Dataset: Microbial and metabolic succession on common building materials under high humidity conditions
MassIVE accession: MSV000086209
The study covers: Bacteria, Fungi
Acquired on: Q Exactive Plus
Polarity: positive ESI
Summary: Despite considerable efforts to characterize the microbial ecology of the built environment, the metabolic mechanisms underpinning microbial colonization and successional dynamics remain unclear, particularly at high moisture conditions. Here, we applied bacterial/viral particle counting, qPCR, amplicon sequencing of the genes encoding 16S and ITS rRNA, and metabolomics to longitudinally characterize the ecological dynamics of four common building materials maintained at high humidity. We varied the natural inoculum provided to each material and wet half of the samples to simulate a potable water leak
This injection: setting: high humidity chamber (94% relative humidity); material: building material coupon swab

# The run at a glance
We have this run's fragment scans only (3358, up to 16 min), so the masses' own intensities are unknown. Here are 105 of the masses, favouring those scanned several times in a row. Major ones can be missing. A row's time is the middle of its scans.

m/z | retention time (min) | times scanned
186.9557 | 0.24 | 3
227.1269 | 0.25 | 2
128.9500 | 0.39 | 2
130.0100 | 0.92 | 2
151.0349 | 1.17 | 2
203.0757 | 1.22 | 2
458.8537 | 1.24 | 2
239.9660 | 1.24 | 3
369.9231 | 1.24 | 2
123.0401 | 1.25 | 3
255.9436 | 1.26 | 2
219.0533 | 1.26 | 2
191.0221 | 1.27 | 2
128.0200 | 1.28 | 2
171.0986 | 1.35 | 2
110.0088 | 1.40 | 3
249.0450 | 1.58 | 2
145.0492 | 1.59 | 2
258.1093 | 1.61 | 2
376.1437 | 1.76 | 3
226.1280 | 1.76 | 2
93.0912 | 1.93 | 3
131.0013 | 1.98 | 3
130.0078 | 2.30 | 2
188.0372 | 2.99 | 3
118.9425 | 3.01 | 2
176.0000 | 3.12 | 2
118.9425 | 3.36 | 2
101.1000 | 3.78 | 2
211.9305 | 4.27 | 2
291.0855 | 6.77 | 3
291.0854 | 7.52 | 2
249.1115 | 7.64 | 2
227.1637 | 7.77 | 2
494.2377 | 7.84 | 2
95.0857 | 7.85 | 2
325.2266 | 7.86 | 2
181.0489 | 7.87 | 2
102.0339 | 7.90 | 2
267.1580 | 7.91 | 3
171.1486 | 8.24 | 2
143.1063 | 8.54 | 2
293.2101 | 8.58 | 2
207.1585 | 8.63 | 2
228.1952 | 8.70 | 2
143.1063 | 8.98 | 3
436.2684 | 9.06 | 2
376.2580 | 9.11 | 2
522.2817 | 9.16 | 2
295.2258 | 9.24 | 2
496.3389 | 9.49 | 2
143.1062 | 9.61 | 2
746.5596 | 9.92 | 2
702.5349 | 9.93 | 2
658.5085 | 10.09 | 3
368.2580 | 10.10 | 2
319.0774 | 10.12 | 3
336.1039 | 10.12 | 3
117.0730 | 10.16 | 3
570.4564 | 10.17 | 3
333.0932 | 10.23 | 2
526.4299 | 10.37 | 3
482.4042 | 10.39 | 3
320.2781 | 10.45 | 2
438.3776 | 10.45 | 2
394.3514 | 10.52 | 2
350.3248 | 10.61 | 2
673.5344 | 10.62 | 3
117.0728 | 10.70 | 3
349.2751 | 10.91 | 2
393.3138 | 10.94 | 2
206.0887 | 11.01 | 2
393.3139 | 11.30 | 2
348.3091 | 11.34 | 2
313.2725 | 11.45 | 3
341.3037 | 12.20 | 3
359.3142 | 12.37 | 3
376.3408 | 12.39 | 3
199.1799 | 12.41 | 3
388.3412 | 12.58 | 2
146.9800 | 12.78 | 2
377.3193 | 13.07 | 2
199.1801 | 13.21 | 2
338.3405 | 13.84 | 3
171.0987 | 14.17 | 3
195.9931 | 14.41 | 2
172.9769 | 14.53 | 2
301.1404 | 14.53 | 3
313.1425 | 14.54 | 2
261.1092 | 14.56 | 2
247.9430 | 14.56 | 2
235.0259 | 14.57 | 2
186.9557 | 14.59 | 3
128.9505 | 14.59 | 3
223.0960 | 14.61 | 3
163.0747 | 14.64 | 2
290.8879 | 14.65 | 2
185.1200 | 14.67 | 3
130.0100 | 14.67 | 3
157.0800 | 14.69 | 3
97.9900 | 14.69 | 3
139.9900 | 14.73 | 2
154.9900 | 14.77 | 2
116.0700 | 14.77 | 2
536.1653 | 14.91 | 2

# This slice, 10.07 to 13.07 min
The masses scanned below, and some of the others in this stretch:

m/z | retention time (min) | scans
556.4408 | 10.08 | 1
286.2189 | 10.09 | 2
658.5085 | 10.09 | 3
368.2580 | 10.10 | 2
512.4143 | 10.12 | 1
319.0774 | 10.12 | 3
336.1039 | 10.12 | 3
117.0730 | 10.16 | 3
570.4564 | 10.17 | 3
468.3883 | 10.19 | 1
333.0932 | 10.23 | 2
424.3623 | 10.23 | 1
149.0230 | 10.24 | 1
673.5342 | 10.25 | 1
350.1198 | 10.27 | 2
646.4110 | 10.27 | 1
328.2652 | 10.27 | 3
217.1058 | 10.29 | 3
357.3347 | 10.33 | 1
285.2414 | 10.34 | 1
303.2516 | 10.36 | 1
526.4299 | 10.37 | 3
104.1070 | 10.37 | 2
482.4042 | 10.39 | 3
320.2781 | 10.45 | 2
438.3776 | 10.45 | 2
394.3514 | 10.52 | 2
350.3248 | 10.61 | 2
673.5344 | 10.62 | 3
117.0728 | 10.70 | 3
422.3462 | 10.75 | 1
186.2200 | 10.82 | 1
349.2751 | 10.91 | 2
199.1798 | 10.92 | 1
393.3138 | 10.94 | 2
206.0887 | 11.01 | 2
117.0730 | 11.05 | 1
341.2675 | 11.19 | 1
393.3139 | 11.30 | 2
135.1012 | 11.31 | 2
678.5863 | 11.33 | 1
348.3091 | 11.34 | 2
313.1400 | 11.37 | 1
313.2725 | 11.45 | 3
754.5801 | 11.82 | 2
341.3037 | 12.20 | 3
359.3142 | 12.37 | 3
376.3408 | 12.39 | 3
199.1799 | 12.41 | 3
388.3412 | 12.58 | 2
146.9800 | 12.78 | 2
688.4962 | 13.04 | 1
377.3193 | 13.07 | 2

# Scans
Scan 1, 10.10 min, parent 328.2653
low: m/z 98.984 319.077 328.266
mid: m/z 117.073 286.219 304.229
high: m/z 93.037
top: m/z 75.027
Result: Mass differences fit C3H6 to 286.219. Ranked ion formulas (unconfirmed): C19H38NOS+, score 0.17.

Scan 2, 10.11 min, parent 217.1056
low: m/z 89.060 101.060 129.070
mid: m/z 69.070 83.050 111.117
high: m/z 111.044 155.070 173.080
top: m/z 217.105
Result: Ranked ion formulas (unconfirmed): C10H17O5+, score 0.60. The first would be C10H16O5 as [M+H]+. Assuming C10H17O5+: peaks explained: 173.080 C8H13O4+, 155.070 C8H11O3+, 111.044 C6H7O2+, 69.070 C5H9+.

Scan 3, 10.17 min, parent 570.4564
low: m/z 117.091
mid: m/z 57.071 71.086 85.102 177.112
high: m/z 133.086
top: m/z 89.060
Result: Fragments: 133.086 C6H13O3+, 89.060 C4H9O2+, 71.086 C5H11+, 57.071 C4H9+. Tentatively CCCCCCCCCCCCCOCCOCCOCCOCCOCCOCCOCCOCCO or a related isomer (C29H60O9, [M+NH4]+). (p = 0.54) Likely class: Organooxygen compounds.

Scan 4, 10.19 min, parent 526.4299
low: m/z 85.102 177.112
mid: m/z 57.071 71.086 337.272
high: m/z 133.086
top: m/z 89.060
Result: Tentatively CCCCCCCCCCCCCOCCOCCOCCOCCOCCOCCOCCO or a related isomer (C27H56O8, [M+NH4]+). (p = 0.68)

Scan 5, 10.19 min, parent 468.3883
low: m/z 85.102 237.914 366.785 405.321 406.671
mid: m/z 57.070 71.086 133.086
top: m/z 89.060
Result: Assigned ions: 71.086 C5H11+, 57.070 C4H9+. Tentatively Hexaethylene glycol monododecyl ether, CCCCCCCCCCCCOCCOCCOCCOCCOCCOCCO or a related isomer (C24H50O7, [M+NH4]+). (p = 0.58)

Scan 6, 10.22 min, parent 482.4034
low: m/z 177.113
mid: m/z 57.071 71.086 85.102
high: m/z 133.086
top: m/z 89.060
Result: Likely formula C25H52O7 ([M+NH4]+, ion C25H56NO7+). (p = 0.96) Likely class: Organooxygen compounds.

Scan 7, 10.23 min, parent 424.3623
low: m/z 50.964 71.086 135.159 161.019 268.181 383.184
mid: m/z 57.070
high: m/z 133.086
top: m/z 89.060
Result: [M+NH4]+ of C22H46O6; probably Laureth-5, CCCCCCCCCCCCOCCOCCOCCOCCOCCO or a near isomer. (p = 0.72)

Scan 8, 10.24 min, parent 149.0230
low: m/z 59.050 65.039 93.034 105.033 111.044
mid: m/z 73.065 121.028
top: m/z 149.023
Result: Composition C8H5O3+; not identified further. (p = 1.00)

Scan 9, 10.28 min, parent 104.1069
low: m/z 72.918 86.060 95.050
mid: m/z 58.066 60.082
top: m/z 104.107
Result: Mass differences fit C2H6O to 58.066. Tentatively Choline, C[N+](C)(C)CCO or a related isomer (C5H14NO, [M]+). (p = 0.60).
Candidates for C5H14NO [M]+, with the chance of each:
  Choline, C[N+](C)(C)CCO, p=0.50
  not listed, p=0.50

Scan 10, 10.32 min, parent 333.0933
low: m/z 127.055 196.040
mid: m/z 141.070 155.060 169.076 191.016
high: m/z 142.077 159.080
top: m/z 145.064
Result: Fragment formulas: 191.016 C10H7O2S+, 159.080 C11H11O+, 145.064 C10H9O+, 141.070 C11H9+, 127.055 C10H7+. Tentative composition C21H17O2S+. (p = 0.64)

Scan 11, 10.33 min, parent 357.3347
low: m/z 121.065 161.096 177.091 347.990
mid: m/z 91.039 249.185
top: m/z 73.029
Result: Low-mass fragments fit 91.039 C3H7O3+, 73.029 C3H5O2+. Ranked ion formulas (unconfirmed): C22H45O3+, score 0.82. The first would be C22H44O3 as [M+H]+.

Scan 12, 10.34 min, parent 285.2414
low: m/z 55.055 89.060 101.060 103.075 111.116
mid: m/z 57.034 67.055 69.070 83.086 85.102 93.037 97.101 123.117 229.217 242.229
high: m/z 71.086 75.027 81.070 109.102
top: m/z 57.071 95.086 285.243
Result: Composition C17H33O3+; not identified further. (p = 1.00) Likely class: Glycerolipids.

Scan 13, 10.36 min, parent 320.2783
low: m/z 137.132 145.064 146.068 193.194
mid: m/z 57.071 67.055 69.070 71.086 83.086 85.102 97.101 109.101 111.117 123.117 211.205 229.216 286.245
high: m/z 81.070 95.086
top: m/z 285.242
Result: Mass differences fit H2O + NH3 to 285.242, C3H9NO2 to 229.216. Assigned ions: 285.242 C17H33O3+, 95.086 C7H11+, 81.070 C6H9+. Likely formula C17H34O4 ([M+NH4]+, ion C17H38NO4+). (p = 0.99) Likely class: Glycerolipids.

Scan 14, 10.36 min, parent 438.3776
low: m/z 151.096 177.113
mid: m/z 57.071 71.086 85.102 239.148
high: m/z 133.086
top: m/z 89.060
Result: Likely formula C23H48O6 ([M+NH4]+, ion C23H52NO6+). (p = 0.91)

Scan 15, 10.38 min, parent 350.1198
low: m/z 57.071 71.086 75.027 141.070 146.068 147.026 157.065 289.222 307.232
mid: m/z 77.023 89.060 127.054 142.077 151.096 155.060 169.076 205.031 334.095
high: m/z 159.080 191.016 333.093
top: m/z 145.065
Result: Likely formula C21H16O2S ([M+NH4]+, ion C21H20NO2S+). (p = 0.97).
Candidates for C21H16O2S [M+NH4]+, with the chance of each:
  Cc1ccc(S(=O)(=O)c2cccc3ccccc23)c2ccccc12 (in silico), p=0.08
  Cc1ccc2cc(S(=O)(=O)c3ccc4ccccc4c3)ccc2c1 (in silico), p=0.06
  not listed, p=0.86

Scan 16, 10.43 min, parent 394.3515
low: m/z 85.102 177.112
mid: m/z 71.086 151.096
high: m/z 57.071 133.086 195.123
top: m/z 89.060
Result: Likely formula C21H44O5 ([M+NH4]+, ion C21H48NO5+). (p = 0.98) Likely class: Organooxygen compounds.

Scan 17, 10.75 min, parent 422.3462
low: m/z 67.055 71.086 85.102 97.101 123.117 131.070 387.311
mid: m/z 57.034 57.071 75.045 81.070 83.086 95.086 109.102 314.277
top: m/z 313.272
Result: Peaks explained: 313.272 C19H37O3+, 109.102 C8H13+, 95.086 C7H11+, 81.070 C6H9+, 75.045 C3H7O2+, 57.034 C3H5O+. Likely formula C22H44O6 ([M+NH4]+, ion C22H48NO6+). (p = 0.99).
Candidates for C22H44O6 [M+NH4]+, with the chance of each:
  [3-(2,3-dihydroxypropoxy)-2-hydroxypropyl] hexadecanoate, CCCCCCCCCCCCCCCC(=O)OCC(O)COCC(O)CO, p=0.42
  CC(C)CCCCCCCCCCCCC(=O)OCC(O)COCC(O)CO, p=0.05
  CCCCCCCCCCCCCCCC(=O)OC(CO)COCC(O)CO (in silico), p=0.05
  [2-(2,3-dihydroxypropoxy)-3-hydroxypropyl] hexadecanoate, CCCCCCCCCCCCCCCC(=O)OCC(CO)OCC(O)CO, p=0.04
  not listed, p=0.44

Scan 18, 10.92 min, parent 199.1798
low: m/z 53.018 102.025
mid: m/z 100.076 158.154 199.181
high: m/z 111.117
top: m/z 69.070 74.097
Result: Likely formula C11H22N2O ([M+H]+, ion C11H23N2O+). (p = 0.87).
Candidates for C11H22N2O [M+H]+, with the chance of each:
  3-cyclohexyl-1,1-diethylurea, CCN(CC)C(=O)NC1CCCCC1, p=0.21
  not listed, p=0.79

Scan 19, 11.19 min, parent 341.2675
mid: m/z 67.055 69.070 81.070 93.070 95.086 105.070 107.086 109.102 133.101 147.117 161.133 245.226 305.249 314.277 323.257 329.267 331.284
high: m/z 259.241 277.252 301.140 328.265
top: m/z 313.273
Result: Assigned product ions: 313.273 C19H37O3+, 259.241 C19H31+. Likely formula C20H36O4 ([M+H]+, ion C20H37O4+). (p = 0.86)

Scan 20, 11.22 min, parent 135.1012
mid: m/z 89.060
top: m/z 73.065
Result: Peaks explained: 89.060 C4H9O2+, 73.065 C4H9O+. Composition C6H15O3+; not identified further. (p = 1.00)

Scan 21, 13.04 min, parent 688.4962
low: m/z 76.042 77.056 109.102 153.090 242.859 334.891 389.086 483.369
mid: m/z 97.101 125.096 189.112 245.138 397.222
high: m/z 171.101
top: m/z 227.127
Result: Fragment formulas: 227.127 C12H19O4+, 171.101 C9H15O3+. Tentative composition C37H70NO10+.

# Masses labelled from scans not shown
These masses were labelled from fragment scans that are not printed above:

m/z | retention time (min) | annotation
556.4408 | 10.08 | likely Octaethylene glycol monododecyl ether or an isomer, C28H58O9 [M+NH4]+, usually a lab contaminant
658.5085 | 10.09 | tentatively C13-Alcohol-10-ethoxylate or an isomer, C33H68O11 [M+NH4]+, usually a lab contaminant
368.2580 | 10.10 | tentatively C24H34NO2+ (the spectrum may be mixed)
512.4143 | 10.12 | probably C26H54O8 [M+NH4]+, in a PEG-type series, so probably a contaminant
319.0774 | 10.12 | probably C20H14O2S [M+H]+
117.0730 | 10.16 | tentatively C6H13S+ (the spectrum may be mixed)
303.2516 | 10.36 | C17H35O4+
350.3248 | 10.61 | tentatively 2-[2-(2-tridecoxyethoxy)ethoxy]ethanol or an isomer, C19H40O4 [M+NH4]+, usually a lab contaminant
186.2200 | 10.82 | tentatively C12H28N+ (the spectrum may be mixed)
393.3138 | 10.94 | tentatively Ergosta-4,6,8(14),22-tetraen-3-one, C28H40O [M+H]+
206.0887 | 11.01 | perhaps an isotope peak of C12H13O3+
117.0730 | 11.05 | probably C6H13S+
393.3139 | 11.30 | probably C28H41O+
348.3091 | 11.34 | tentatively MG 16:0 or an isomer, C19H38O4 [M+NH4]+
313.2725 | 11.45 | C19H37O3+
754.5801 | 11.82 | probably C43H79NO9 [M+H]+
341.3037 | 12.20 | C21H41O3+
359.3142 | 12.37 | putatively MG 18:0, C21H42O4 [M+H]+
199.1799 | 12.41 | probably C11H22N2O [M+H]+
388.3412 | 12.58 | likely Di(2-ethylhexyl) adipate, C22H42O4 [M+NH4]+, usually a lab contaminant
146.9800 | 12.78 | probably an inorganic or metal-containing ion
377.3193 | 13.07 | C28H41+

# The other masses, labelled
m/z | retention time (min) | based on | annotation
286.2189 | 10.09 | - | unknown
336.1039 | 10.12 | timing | probably [M+NH4]+ of the molecule that gives 319.0774 (C20H14O2S)
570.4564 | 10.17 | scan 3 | tentatively CCCCCCCCCCCCCOCCOCCOCCOCCOCCOCCOCCOCCO or an isomer, C29H60O9 [M+NH4]+, usually a lab contaminant
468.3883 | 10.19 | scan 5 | tentatively Hexaethylene glycol monododecyl ether or an isomer, C24H50O7 [M+NH4]+, usually a lab contaminant
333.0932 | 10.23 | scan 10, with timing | probably [M+H]+ of the molecule that gives 350.1198 (C21H16O2S)
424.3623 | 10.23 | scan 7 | likely Laureth-5 or an isomer, C22H46O6 [M+NH4]+, usually a lab contaminant
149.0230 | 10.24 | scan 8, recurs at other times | C8H5O3+ (perhaps background, or a peak's tail)
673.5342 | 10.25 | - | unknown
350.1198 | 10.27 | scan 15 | probably C21H16O2S [M+NH4]+
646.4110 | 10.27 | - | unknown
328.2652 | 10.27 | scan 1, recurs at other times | unknown (perhaps background, or a peak's tail)
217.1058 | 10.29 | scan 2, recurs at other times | unknown (perhaps background, or a peak's tail)
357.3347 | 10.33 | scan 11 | unknown
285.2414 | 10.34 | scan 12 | C17H33O3+
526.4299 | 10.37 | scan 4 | tentatively CCCCCCCCCCCCCOCCOCCOCCOCCOCCOCCOCCO or an isomer, C27H56O8 [M+NH4]+, usually a lab contaminant
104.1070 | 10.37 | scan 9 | tentatively Choline or an isomer, C5H14NO [M]+
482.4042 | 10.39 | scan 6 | probably C25H52O7 [M+NH4]+, in a PEG-type series, so probably a contaminant
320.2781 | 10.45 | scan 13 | probably C17H34O4 [M+NH4]+
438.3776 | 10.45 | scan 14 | probably C23H48O6 [M+NH4]+, in a PEG-type series, so probably a contaminant
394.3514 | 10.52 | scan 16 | probably C21H44O5 [M+NH4]+, in a PEG-type series, so probably a contaminant
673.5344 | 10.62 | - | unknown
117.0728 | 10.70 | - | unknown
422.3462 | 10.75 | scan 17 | probably C22H44O6 [M+NH4]+
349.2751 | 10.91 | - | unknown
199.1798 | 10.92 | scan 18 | probably C11H22N2O [M+H]+
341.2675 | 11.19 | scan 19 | probably C20H36O4 [M+H]+
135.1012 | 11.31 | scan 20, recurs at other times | C6H15O3+ (perhaps background, or a peak's tail)
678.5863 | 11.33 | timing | probably [2M+NH4]+ of the molecule that gives 348.3091 (tentatively MG 16:0 or an isomer)
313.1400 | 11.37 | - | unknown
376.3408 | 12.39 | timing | probably [M+NH4]+ of the molecule that gives 359.3142 (putatively MG 18:0)
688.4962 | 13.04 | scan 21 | tentatively C37H70NO10+

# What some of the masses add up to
- At 10.12 min, 2 masses probably come from one molecule, C20H14O2S: 319.0774 [M+H]+ and 336.1039 [M+NH4]+.
- At 10.27 min, 2 masses probably come from one molecule, C21H16O2S: 350.1198 [M+NH4]+ and 333.0932 [M+H]+.
- At 11.34 min, 2 masses probably come from one molecule, tentatively MG 16:0 or an isomer (C19H38O4): 348.3091 [M+NH4]+ and 678.5863 [2M+NH4]+.
- At 12.37 min, 2 masses probably come from one molecule, putatively MG 18:0 (C21H42O4): 359.3142 [M+H]+ and 376.3408 [M+NH4]+.